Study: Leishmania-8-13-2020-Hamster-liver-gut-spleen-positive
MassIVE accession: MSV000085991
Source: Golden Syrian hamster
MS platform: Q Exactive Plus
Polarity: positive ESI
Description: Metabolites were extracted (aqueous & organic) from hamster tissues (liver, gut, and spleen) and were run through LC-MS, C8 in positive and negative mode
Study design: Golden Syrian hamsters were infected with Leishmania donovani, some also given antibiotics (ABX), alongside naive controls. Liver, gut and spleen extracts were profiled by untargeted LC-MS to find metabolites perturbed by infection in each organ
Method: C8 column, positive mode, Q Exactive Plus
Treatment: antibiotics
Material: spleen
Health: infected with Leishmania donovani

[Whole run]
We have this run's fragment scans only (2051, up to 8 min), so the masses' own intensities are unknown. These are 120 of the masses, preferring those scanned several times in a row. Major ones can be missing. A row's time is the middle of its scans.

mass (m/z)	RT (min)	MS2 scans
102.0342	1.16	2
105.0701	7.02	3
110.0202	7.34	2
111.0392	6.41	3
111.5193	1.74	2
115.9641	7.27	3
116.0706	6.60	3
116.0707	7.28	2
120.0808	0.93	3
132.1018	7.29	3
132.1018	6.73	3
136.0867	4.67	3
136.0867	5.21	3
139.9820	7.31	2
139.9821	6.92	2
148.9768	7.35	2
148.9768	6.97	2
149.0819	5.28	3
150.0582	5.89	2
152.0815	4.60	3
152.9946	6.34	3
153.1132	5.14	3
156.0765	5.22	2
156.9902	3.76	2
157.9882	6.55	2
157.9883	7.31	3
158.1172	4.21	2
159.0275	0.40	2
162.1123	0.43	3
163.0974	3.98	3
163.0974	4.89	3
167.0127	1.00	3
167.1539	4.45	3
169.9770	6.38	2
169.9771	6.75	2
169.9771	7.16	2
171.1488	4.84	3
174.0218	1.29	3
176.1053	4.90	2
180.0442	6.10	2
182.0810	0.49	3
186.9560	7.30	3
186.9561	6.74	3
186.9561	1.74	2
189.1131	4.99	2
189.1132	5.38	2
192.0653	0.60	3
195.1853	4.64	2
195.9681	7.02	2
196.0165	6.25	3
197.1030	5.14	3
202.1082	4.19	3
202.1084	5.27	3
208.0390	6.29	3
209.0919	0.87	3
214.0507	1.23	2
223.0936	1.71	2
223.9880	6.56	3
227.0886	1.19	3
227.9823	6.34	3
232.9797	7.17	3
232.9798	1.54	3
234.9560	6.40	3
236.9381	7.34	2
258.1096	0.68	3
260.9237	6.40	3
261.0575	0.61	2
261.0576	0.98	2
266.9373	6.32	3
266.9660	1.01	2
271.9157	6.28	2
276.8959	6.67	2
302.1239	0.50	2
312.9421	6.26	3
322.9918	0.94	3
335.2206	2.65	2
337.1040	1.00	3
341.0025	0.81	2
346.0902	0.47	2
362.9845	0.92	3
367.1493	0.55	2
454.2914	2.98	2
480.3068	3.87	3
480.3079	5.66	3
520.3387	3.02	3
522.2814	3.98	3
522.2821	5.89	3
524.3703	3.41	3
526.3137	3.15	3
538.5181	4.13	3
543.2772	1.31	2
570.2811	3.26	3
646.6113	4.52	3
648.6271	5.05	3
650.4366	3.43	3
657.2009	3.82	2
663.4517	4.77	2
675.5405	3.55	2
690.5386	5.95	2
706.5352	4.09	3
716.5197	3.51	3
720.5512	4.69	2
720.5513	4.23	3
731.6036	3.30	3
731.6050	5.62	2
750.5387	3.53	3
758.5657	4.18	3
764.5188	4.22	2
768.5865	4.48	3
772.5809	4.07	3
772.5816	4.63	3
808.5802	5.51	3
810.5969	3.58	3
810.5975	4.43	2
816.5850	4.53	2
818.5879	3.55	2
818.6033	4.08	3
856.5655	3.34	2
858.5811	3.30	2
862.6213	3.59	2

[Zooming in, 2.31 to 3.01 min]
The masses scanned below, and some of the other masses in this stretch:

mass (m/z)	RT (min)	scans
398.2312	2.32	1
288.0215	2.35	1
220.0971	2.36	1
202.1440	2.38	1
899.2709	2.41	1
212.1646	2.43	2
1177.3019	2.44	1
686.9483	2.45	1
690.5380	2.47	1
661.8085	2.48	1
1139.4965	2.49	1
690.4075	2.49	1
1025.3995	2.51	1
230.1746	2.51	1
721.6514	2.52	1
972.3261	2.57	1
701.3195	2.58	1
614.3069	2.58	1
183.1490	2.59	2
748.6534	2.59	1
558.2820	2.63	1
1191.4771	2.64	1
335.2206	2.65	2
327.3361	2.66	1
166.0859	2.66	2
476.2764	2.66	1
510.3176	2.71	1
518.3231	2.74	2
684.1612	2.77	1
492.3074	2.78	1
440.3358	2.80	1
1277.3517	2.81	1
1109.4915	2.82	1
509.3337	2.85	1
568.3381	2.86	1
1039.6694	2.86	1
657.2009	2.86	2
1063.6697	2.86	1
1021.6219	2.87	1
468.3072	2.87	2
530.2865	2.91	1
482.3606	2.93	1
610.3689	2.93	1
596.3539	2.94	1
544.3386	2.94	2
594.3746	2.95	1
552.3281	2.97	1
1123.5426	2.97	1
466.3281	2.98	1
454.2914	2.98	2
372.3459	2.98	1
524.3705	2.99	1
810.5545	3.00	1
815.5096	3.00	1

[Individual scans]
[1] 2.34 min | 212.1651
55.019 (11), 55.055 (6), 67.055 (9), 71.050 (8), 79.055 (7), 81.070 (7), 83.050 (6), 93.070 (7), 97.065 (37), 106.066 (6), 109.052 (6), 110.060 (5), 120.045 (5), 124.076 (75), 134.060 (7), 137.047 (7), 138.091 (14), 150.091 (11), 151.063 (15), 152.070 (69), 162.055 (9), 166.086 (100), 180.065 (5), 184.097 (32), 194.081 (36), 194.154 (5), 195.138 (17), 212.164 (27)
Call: Composition C12H22NO2+; not identified further. A better scan would help confirm this.

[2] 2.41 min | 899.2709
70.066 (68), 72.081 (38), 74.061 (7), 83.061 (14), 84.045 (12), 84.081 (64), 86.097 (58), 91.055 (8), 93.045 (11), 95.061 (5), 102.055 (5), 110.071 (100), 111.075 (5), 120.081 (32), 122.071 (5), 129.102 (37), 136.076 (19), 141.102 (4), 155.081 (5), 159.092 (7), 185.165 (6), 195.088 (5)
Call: Low-mass fragments fit 159.092 C10H11N2+, 120.081 C8H10N+, 95.061 C5H7N2+, 93.045 C5H5N2+, 91.055 C7H7+, 86.097 C5H12N+, 84.081 C5H10N+, 84.045 C4H6NO+, 83.061 C4H7N2+, 74.061 C3H8NO+, 72.081 C4H10N+, 70.066 C4H8N+. No formula scored well. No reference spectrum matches.

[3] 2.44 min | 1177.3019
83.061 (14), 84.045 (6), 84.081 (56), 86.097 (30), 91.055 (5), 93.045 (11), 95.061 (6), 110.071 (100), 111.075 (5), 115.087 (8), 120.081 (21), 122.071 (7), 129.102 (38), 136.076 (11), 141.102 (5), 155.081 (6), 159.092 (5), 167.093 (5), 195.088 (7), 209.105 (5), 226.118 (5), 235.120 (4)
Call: Low-mass fragments fit 159.092 C10H11N2+, 122.071 C6H8N3+, 120.081 C8H10N+, 115.087 C5H11N2O+, 95.061 C5H7N2+, 93.045 C5H5N2+, 86.097 C5H12N+, 84.081 C5H10N+, 84.045 C4H6NO+, 83.061 C4H7N2+. No formula scored well. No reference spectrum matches.

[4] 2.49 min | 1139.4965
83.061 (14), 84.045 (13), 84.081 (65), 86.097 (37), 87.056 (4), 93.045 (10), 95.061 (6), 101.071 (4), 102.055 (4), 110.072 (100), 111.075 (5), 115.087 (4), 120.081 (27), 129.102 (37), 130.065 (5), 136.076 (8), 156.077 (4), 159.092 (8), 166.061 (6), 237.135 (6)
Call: Low-mass fragments fit 159.092 C10H11N2+, 120.081 C8H10N+, 95.061 C5H7N2+, 93.045 C5H5N2+, 86.097 C5H12N+, 84.081 C5H10N+, 84.045 C4H6NO+, 83.061 C4H7N2+. No formula scored well. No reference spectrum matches.

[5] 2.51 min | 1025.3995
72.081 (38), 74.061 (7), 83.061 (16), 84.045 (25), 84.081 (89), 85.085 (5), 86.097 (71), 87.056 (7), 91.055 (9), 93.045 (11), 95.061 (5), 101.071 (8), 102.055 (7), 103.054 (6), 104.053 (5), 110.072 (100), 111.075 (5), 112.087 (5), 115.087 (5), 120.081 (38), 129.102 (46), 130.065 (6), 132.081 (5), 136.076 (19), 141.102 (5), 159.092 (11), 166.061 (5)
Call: Low-mass fragments fit 159.092 C10H11N2+, 132.081 C9H10N+, 130.065 C9H8N+, 120.081 C8H10N+, 115.087 C5H11N2O+, 103.054 C8H7+, 102.055 C4H8NO2+, 101.071 C4H9N2O+, 95.061 C5H7N2+, 93.045 C5H5N2+, 91.055 C7H7+, 87.056 C3H7N2O+, 86.097 C5H12N+, 84.081 C5H10N+, 84.045 C4H6NO+, 83.061 C4H7N2+, 74.061 C3H8NO+, 72.081 C4H10N+. No formula scored well. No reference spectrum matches.

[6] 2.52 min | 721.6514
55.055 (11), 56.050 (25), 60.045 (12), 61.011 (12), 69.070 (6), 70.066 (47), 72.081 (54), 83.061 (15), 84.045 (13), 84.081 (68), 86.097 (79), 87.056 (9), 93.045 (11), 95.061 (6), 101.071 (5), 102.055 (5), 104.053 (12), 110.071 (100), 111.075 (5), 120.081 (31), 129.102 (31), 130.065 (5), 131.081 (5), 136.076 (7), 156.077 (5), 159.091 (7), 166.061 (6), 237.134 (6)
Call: Low-mass fragments fit 159.091 C10H11N2+, 156.077 C6H10N3O2+, 131.081 C5H11N2O2+, 120.081 C8H10N+, 95.061 C5H7N2+, 93.045 C5H5N2+, 87.056 C3H7N2O+, 86.097 C5H12N+, 84.081 C5H10N+, 84.045 C4H6NO+, 83.061 C4H7N2+, 72.081 C4H10N+, 70.066 C4H8N+, 69.070 C5H9+, 60.045 C2H6NO+, 56.050 C3H6N+, 55.055 C4H7+. No formula scored well. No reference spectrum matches.

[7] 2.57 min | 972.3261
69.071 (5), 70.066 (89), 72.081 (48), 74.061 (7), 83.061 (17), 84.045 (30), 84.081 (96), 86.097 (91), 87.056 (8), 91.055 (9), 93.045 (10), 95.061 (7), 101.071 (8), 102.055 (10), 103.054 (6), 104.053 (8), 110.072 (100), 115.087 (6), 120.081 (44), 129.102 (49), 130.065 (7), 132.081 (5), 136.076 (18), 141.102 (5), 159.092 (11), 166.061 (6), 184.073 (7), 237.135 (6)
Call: Low-mass fragments fit 159.092 C10H11N2+, 132.081 C9H10N+, 130.065 C9H8N+, 120.081 C8H10N+, 115.087 C5H11N2O+, 103.054 C8H7+, 102.055 C4H8NO2+, 101.071 C4H9N2O+, 95.061 C5H7N2+, 93.045 C5H5N2+, 91.055 C7H7+, 87.056 C3H7N2O+, 86.097 C5H12N+, 84.081 C5H10N+, 84.045 C4H6NO+, 83.061 C4H7N2+, 74.061 C3H8NO+, 72.081 C4H10N+, 70.066 C4H8N+, 69.071 C5H9+. No formula scored well. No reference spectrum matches.

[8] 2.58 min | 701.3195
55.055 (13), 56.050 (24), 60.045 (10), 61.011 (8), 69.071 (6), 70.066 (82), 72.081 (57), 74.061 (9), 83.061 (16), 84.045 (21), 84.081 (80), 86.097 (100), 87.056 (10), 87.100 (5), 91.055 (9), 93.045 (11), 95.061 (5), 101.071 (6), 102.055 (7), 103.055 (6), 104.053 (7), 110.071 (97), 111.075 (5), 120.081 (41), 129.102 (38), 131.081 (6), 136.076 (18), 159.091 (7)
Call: Low-mass fragments fit 159.091 C10H11N2+, 131.081 C5H11N2O2+, 120.081 C8H10N+, 103.055 C8H7+, 102.055 C4H8NO2+, 101.071 C4H9N2O+, 95.061 C5H7N2+, 93.045 C5H5N2+, 91.055 C7H7+, 87.056 C3H7N2O+, 86.097 C5H12N+, 84.081 C5H10N+, 84.045 C4H6NO+, 83.061 C4H7N2+, 74.061 C3H8NO+, 72.081 C4H10N+, 70.066 C4H8N+, 69.071 C5H9+, 60.045 C2H6NO+, 56.050 C3H6N+, 55.055 C4H7+. Tentative formulas, best first: C39H49N4O4S2+ 0.10. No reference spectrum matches.

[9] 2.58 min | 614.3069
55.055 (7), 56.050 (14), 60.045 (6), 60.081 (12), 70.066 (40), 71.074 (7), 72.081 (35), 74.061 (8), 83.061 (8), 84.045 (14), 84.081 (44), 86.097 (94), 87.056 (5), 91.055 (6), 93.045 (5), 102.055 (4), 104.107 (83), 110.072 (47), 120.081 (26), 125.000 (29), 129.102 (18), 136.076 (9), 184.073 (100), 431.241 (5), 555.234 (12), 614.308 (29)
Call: Ion formula probably C28H50NNaO10P+. This ion alone may not settle the call.
Peaks: 55.055 = C4H7+; 56.050 = C3H6N+; 60.045 = C2H6NO+; 60.081 = C3H10N+; 70.066 = C4H8N+; 72.081 = C4H10N+; 74.061 = C3H8NO+; 84.045 = C4H6NO+; 84.081 = C5H10N+; 86.097 = C5H12N+; 91.055 = C7H7+; 102.055 = C4H8NO2+; 104.107 = C5H14NO+; 120.081 = C8H10N+; 136.076 = C8H10NO+; 555.234 = C25H41NaO10P+ (C3H9N lost); 614.308 = precursor

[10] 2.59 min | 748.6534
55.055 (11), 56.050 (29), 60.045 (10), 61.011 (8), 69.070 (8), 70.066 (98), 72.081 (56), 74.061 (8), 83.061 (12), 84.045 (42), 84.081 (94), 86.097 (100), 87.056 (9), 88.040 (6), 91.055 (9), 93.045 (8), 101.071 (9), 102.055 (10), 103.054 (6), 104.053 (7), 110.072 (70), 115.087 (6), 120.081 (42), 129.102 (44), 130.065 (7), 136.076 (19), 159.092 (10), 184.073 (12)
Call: Low-mass fragments fit 159.092 C10H11N2+, 130.065 C9H8N+, 120.081 C8H10N+, 115.087 C5H11N2O+, 103.054 C8H7+, 102.055 C4H8NO2+, 101.071 C4H9N2O+, 93.045 C5H5N2+, 91.055 C7H7+, 88.040 C3H6NO2+, 87.056 C3H7N2O+, 86.097 C5H12N+, 84.081 C5H10N+, 84.045 C4H6NO+, 83.061 C4H7N2+, 74.061 C3H8NO+, 72.081 C4H10N+, 70.066 C4H8N+, 69.070 C5H9+, 60.045 C2H6NO+, 56.050 C3H6N+, 55.055 C4H7+. No formula scored well. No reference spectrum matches.

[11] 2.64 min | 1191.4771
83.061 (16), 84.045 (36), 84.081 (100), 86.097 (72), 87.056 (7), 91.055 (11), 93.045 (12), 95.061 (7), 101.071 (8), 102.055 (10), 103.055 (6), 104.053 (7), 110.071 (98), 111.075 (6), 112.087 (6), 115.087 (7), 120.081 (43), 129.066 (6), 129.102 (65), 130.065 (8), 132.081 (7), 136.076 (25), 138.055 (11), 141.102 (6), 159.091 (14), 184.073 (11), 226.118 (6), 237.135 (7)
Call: Low-mass fragments fit 159.091 C10H11N2+, 132.081 C9H10N+, 130.065 C9H8N+, 129.066 C5H9N2O2+, 120.081 C8H10N+, 115.087 C5H11N2O+, 103.055 C8H7+, 102.055 C4H8NO2+, 101.071 C4H9N2O+, 95.061 C5H7N2+, 93.045 C5H5N2+, 91.055 C7H7+, 87.056 C3H7N2O+, 86.097 C5H12N+, 84.081 C5H10N+, 84.045 C4H6NO+, 83.061 C4H7N2+. No formula scored well. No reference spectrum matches.

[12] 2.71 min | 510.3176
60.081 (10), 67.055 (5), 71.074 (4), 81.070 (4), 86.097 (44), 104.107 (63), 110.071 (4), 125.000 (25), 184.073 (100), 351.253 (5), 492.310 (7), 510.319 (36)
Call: Tentatively the lipid LPC 16:1;O (C24H48NO8P, [M+H]+).
Peaks: 60.081 = C3H10N+; 67.055 = C5H7+; 81.070 = C6H9+; 86.097 = C5H12N+; 104.107 = C5H14NO+; 125.000 = C2H6O4P+; 184.073 = C5H15NO4P+; 351.253 = C21H35O4+; 492.310 = C24H47NO7P+ (H2O lost); 510.319 = precursor

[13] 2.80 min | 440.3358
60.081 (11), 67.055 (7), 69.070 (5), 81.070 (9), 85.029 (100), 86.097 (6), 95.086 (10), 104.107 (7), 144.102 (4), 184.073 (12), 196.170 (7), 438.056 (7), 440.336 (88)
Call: Fragments are those of a acylcarnitine. Mass fits CAR 18:2;O, C25H45NO5, as [M+H]+.
Peaks: 60.081 = C3H10N+; 67.055 = C5H7+; 69.070 = C5H9+; 81.070 = C6H9+; 85.029 = C4H5O2+; 86.097 = C5H12N+; 95.086 = C7H11+; 104.107 = C5H14NO+; 144.102 = C7H14NO2+; 196.170 = C12H22NO+; 440.336 = precursor

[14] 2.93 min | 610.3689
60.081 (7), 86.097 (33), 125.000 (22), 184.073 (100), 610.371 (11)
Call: Tentatively the lipid PC 21:1;O2 (C29H56NO10P, [M+H]+).
Peaks: 60.081 = C3H10N+; 86.097 = C5H12N+; 125.000 = C2H6O4P+; 184.073 = C5H15NO4P+; 610.371 = precursor

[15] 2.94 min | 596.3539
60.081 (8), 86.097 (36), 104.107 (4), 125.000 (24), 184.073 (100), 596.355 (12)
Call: Probably PC 20:1;O2, C28H54NO10P, as [M+H]+.
Peaks: 60.081 = C3H10N+; 86.097 = C5H12N+; 104.107 = C5H14NO+; 125.000 = C2H6O4P+; 184.073 = C5H15NO4P+; 596.355 = precursor

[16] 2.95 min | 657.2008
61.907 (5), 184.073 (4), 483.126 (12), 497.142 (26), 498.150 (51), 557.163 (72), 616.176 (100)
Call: Tentative formulas, best first: C23H38N4O16P+ 0.22. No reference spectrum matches.

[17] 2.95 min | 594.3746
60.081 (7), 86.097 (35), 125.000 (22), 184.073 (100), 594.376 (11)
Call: Probably PC 21:1;O, C29H57NO9P, as [M]+.
Peaks: 60.081 = C3H10N+; 86.097 = C5H12N+; 125.000 = C2H6O4P+; 184.073 = C5H15NO4P+; 594.376 = precursor

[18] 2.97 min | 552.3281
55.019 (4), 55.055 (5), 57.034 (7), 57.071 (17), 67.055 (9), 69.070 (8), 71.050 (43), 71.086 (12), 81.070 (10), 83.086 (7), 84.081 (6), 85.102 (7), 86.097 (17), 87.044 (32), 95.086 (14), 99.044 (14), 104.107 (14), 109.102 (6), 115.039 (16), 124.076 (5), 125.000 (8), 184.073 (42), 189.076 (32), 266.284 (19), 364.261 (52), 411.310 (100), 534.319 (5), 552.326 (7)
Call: Ion formula probably C26H51NO9P+. Class: Glycerophospholipids.
Peaks: 55.019 = C3H3O+; 55.055 = C4H7+; 57.034 = C3H5O+; 57.071 = C4H9+; 67.055 = C5H7+; 69.070 = C5H9+; 71.050 = C4H7O+; 71.086 = C5H11+; 81.070 = C6H9+; 83.086 = C6H11+; 84.081 = C5H10N+; 85.102 = C6H13+; 86.097 = C5H12N+; 87.044 = C4H7O2+; 95.086 = C7H11+; 99.044 = C5H7O2+; 104.107 = C5H14NO+; 109.102 = C8H13+; 115.039 = C5H7O3+; 124.076 = C7H10NO+; 125.000 = C2H6O4P+; 184.073 = C5H15NO4P+; 189.076 = C8H13O5+; 266.284 = C18H36N+; 364.261 = C18H39NO4P+ (C8H12O5 lost); 411.310 = C24H43O5+ (C2H8NO4P lost); 534.319 = C26H49NO8P+ (H2O lost); 552.326 = precursor

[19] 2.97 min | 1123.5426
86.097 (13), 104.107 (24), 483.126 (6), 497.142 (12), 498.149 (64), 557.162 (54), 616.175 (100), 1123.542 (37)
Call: Low-mass fragments fit 104.107 C5H14NO+, 86.097 C5H12N+. No formula scored well. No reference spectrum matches.

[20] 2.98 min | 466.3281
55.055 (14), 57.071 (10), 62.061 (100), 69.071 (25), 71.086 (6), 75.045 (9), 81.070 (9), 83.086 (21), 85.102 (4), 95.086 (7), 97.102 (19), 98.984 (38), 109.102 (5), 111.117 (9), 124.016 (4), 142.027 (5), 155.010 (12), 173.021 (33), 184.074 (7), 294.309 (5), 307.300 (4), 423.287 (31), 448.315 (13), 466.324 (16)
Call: Likely formula C23H48NO6P ([M+H]+, ion C23H49NO6P+).
Peaks: 55.055 = C4H7+; 57.071 = C4H9+; 62.061 = C2H8NO+; 69.071 = C5H9+; 71.086 = C5H11+; 75.045 = C3H7O2+; 81.070 = C6H9+; 83.086 = C6H11+; 85.102 = C6H13+; 95.086 = C7H11+; 97.102 = C7H13+; 98.984 = H4O4P+; 109.102 = C8H13+; 111.117 = C8H15+; 124.016 = C2H7NO3P+; 142.027 = C2H9NO4P+; 155.010 = C3H8O5P+; 173.021 = C3H10O6P+; 184.074 = C5H15NO4P+; 307.300 = C21H39O+; 423.287 = C21H44O6P+ (C2H5N lost)

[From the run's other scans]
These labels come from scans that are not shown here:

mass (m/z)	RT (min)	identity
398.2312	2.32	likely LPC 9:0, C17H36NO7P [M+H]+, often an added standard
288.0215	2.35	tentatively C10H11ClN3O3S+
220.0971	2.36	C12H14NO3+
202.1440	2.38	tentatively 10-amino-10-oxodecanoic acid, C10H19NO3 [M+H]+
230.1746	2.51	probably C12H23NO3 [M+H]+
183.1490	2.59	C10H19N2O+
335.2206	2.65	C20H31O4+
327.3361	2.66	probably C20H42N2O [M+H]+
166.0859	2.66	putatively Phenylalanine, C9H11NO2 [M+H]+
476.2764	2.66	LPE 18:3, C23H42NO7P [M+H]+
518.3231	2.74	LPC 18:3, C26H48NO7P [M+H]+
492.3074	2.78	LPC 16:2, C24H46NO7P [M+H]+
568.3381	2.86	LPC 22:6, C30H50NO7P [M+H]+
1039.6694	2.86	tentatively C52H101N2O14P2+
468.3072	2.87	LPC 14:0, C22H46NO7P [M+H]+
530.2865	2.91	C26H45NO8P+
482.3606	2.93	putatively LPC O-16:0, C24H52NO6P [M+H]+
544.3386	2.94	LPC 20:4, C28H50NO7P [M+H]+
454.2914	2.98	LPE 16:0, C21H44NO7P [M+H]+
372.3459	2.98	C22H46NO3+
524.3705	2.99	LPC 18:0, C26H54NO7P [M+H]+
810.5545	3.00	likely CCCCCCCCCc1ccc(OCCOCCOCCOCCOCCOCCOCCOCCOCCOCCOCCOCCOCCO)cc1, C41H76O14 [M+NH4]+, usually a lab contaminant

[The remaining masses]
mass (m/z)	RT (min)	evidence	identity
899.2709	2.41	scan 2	not assigned
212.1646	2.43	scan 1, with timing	probably [M+H-H2O]+ of the molecule that gives 230.1746 (C12H23NO3)
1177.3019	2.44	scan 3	not assigned
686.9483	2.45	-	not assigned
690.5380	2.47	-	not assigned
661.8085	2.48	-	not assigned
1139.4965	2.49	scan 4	not assigned
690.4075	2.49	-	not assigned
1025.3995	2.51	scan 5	not assigned
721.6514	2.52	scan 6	not assigned
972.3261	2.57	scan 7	not assigned
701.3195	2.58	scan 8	not assigned
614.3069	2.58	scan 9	tentatively C28H50NNaO10P+
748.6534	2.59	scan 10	not assigned
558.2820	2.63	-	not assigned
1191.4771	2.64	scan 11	not assigned
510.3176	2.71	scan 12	tentatively LPC 16:1;O, C24H48NO8P [M+H]+
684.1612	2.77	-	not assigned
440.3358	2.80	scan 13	CAR 18:2;O, C25H45NO5 [M+H]+
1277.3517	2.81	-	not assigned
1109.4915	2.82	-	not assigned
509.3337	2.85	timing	probably [M+NH4]+ of the molecule that gives 492.3074 (LPC 16:2)
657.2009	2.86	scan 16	not assigned
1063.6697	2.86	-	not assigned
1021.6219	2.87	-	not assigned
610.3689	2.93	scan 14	tentatively PC 21:1;O2, C29H56NO10P [M+H]+
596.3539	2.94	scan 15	likely PC 20:1;O2, C28H54NO10P [M+H]+
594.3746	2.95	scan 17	likely PC 21:1;O, C29H57NO9P [M]+
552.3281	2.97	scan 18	tentatively C26H51NO9P+
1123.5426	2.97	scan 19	not assigned
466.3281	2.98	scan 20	probably C23H48NO6P [M+H]+
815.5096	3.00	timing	probably [M+Na]+ of the molecule that gives 810.5545 (C41H76O14), usually a lab contaminant

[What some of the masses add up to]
- At 2.51 min, 2 masses probably come from one molecule, C12H23NO3: 230.1746 [M+H]+ and 212.1646 [M+H-H2O]+.
- At 2.78 min, 2 masses probably come from one molecule, LPC 16:2 (C24H46NO7P): 492.3074 [M+H]+ and 509.3337 [M+NH4]+.
- At 3.00 min, 2 masses probably come from one molecule, likely CCCCCCCCCc1ccc(OCCOCCOCCOCCOCCOCCOCCOCCOCCOCCOCCOCCOCCO)cc1 (C41H76O14), usually a lab contaminant: 810.5545 [M+NH4]+ and 815.5096 [M+Na]+.